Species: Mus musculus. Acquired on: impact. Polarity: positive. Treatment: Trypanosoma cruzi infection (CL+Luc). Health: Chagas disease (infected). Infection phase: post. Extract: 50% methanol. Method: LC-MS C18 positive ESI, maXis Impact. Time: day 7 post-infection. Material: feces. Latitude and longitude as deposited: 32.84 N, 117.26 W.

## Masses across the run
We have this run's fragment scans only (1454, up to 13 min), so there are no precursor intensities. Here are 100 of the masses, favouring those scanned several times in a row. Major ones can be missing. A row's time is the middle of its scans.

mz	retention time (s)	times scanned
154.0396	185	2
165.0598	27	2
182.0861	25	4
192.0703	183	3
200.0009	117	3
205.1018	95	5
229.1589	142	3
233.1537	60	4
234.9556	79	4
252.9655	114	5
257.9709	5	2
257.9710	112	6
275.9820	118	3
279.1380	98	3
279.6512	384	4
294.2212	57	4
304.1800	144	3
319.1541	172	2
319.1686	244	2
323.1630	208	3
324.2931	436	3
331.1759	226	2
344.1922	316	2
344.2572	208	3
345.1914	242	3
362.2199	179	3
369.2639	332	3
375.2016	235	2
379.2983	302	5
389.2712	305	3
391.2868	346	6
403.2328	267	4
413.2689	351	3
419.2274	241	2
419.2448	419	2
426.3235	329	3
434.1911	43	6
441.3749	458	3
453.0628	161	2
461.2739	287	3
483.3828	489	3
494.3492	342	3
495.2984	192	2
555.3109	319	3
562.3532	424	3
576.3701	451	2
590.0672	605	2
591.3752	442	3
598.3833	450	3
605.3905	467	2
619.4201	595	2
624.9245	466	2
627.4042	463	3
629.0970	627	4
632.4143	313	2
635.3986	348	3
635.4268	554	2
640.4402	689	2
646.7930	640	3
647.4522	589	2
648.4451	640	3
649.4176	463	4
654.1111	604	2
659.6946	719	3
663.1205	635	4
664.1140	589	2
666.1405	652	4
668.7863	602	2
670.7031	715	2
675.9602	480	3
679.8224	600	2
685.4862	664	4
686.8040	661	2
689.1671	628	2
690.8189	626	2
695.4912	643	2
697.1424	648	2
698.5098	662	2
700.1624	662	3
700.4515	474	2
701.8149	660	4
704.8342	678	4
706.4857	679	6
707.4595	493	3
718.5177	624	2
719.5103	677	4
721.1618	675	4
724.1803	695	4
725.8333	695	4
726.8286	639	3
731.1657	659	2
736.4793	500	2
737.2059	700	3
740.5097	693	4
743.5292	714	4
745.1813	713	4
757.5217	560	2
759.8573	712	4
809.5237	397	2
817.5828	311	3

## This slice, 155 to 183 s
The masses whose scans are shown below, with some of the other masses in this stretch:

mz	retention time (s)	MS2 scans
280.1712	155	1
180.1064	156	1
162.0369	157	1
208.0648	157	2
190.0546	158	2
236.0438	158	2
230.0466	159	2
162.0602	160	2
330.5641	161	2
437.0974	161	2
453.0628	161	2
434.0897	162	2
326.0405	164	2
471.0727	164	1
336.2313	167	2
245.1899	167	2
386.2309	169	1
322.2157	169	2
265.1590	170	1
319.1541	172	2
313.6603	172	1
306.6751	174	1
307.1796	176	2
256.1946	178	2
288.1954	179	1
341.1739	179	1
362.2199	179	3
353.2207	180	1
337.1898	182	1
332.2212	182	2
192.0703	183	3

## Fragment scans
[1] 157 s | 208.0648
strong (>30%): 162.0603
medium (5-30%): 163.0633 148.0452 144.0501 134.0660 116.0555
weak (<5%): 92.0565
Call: C7H14NO4S+; most likely C7H13NO4S as [M+H]+. No structure assigned. A better scan would help confirm this.
Peak assignments: 162.0603 = C6H12NO2S+ loss of CH2O2; 144.0501 = C6H10NOS+ loss of CH2O2 + H2O

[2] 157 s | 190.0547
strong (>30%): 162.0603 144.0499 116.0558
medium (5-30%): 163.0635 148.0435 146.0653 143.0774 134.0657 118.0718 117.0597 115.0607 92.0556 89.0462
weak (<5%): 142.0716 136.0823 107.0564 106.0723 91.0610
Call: Appears at about the same time as scan 1, and together they fit one molecule, C7H13NO4S, as [M+H]+ there and [M+H-H2O]+ here. Without that clue: Reads as metal adduct ion.

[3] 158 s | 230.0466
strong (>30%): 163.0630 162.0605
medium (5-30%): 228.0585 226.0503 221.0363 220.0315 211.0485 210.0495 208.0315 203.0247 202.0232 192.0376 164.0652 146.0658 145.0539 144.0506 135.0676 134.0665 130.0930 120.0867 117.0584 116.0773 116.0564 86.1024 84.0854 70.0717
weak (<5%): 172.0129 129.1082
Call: Comes out with scan 1, and the two masses fit one molecule, C7H13NO4S, as [M+H]+ there and [M+Na]+ here. The ion is then C7H13NNaO4S+.

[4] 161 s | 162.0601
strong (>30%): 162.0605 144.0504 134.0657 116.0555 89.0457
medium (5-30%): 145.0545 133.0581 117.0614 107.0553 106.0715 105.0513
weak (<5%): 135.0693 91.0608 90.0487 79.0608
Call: Best ion formula, uncertain: C6H12NO2S+. A better scan would help confirm this.

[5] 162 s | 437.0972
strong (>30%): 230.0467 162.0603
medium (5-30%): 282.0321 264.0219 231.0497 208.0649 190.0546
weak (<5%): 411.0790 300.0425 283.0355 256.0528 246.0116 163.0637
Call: Best ion formula, uncertain: C20H18N2NaO8+.
Peak assignments: 230.0467 = C12H8NO4+

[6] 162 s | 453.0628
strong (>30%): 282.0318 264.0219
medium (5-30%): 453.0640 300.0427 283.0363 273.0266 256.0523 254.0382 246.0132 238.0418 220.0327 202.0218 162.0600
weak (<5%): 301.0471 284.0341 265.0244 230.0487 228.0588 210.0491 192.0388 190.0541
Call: Formula candidates: C18H17N2O10S+, score 0.19.

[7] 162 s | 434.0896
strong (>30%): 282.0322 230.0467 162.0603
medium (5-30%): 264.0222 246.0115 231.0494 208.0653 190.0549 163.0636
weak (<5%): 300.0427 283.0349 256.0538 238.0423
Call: Formula candidates: C15H20N3O10S+, score 0.18.

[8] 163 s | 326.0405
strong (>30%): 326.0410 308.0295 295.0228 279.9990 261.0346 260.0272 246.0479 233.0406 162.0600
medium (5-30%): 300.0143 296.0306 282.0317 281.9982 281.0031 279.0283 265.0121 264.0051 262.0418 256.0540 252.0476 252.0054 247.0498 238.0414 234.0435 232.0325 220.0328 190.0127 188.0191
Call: [M+H]+ of C11H11N5O3S2, probably Urothion, CSc1c(C(O)CO)sc2nc3nc(N)[nH]c(=O)c3nc12.
Candidates for C11H11N5O3S2 [M+H]+, with the chance of each: 80% Urothion, CSc1c(C(O)CO)sc2nc3nc(N)[nH]c(=O)c3nc12; 20% none of these
Peak assignments: 326.0410 = precursor; 308.0295 = C11H10N5O2S2+ loss of H2O; 296.0306 = C10H10N5O2S2+ loss of CH2O; 262.0418 = C10H8N5O2S+ loss of CH4OS; 252.0476 = C10H10N3O3S+ loss of CH2N2S; 238.0414 = C8H8N5O2S+ loss of C3H4OS

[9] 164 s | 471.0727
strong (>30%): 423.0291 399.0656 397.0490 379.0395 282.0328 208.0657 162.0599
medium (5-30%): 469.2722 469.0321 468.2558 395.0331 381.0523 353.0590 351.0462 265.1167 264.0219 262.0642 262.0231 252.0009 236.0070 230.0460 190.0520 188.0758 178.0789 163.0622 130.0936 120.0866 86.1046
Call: Reads as metal adduct ion.

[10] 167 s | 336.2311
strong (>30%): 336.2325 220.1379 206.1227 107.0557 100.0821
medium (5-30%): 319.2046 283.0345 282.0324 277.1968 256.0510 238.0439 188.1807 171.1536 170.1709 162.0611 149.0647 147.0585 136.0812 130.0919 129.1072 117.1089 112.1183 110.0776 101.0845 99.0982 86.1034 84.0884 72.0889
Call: Ion formula C18H30N3O3+; adduct and structure open. A better scan would help confirm this. Some main peaks are unassigned, so the spectrum may be mixed.

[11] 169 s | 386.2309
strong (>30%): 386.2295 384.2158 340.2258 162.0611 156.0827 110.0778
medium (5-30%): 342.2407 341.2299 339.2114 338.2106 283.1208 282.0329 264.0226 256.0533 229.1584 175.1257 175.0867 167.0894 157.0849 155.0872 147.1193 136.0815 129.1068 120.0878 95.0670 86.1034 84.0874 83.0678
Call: Best ion formula, uncertain: C18H32N3O6+. A better scan would help confirm this.

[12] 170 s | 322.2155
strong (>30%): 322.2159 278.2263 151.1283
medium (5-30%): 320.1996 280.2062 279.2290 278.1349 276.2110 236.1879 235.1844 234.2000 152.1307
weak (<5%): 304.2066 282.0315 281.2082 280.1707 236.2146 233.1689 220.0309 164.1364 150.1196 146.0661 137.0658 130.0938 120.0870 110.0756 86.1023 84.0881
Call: Precursor loses C2H2O to 280.2062, CO2 to 278.2263, CH2O2 to 276.2110.

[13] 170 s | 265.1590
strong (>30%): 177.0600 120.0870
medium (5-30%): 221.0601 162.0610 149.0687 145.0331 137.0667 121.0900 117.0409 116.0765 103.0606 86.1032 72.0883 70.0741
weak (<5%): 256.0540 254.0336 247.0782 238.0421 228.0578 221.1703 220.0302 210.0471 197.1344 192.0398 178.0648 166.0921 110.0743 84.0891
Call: C14H21N2O3+; most likely C14H20N2O3 as [M+H]+. No structure assigned. Some main peaks are unassigned, so the spectrum may be mixed.

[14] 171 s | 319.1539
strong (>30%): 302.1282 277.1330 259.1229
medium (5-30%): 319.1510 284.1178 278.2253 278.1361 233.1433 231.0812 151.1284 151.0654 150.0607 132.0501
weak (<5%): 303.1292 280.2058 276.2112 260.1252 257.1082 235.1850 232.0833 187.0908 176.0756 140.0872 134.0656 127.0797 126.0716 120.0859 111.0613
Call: Best ion formula, uncertain: C14H19N6O3+. A better scan would help confirm this.
Peak assignments: 319.1510 = precursor; 302.1282 = C14H16N5O3+ loss of NH3; 284.1178 = C14H14N5O2+ loss of H2O + NH3; 277.1330 = C13H17N4O3+ loss of CH2N2; 259.1229 = C13H15N4O2+ loss of CH4N2O; 233.1433 = C12H17N4O+ loss of C2H2N2O2

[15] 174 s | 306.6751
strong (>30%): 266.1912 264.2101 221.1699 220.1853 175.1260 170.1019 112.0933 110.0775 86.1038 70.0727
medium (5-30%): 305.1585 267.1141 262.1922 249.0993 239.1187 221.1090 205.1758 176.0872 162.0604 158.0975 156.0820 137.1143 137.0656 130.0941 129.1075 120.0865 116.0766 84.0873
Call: No confident match or formula.

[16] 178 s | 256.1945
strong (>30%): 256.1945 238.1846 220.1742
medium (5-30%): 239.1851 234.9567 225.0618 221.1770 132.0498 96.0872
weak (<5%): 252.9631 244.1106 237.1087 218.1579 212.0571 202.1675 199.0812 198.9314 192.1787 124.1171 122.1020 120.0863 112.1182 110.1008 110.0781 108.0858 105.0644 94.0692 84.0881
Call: Best ion formula, uncertain: C14H26NO3+. A better scan would help confirm this.

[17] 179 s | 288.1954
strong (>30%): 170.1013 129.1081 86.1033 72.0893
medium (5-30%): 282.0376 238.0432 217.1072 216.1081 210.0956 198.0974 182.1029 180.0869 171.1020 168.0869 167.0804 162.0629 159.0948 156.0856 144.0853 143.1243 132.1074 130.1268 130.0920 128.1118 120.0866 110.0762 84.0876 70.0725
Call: Best ion formula, uncertain: C13H26N3O4+. A better scan would help confirm this. Some main peaks are unassigned, so the spectrum may be mixed.

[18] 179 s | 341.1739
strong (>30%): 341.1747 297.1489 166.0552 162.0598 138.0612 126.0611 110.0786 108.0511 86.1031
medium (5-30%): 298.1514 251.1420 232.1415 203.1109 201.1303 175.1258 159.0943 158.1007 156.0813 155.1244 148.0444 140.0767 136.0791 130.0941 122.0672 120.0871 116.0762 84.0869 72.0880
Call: No confident match or formula.

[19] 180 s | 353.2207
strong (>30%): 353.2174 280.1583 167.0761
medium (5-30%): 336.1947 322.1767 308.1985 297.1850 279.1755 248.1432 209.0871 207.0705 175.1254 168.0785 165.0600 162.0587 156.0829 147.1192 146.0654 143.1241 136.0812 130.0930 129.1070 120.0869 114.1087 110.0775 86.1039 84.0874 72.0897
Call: Precursor loses CH5N to 322.1767, CH3NO to 308.1985.

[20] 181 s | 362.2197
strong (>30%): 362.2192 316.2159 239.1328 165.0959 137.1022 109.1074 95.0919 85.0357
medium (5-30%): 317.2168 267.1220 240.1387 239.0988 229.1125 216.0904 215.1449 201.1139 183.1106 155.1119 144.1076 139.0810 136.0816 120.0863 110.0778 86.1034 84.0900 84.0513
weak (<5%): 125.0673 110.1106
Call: Best ion formula, uncertain: C17H32NO7+. A better scan would help confirm this. Some main peaks are unassigned, so the spectrum may be mixed.

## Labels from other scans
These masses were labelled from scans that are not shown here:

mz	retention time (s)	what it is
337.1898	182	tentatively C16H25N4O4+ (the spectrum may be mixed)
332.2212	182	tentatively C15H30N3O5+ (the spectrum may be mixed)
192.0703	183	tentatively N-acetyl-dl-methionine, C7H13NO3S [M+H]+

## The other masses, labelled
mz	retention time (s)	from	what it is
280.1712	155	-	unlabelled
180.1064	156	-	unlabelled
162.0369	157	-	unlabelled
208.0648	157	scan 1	probably C7H13NO4S [M+H]+
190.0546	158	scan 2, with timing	probably [M+H-H2O]+ of the molecule that gives 208.0648 (C7H13NO4S)
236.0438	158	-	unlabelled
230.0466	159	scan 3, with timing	probably [M+Na]+ of the molecule that gives 208.0648 (C7H13NO4S)
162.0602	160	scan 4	tentatively C6H12NO2S+
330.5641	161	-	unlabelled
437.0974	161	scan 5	tentatively C20H18N2NaO8+
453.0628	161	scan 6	unlabelled
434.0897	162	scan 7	unlabelled
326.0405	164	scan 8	likely Urothion, C11H11N5O3S2 [M+H]+
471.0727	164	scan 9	probably a metal adduct ion
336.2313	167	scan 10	probably C18H30N3O3+ (the spectrum may be mixed)
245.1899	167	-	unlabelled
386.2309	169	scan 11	tentatively C18H32N3O6+
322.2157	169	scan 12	unlabelled
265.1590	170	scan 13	probably C14H20N2O3 [M+H]+ (the spectrum may be mixed)
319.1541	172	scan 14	tentatively C14H19N6O3+
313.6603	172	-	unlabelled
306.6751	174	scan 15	unlabelled
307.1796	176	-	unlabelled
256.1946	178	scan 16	tentatively C14H26NO3+
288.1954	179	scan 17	tentatively C13H26N3O4+ (the spectrum may be mixed)
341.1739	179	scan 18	unlabelled
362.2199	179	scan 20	tentatively C17H32NO7+ (the spectrum may be mixed)
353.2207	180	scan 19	unlabelled

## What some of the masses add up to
- At 157 s, 3 masses probably come from one molecule, C7H13NO4S: 208.0648 [M+H]+, 230.0466 [M+Na]+ and 190.0546 [M+H-H2O]+.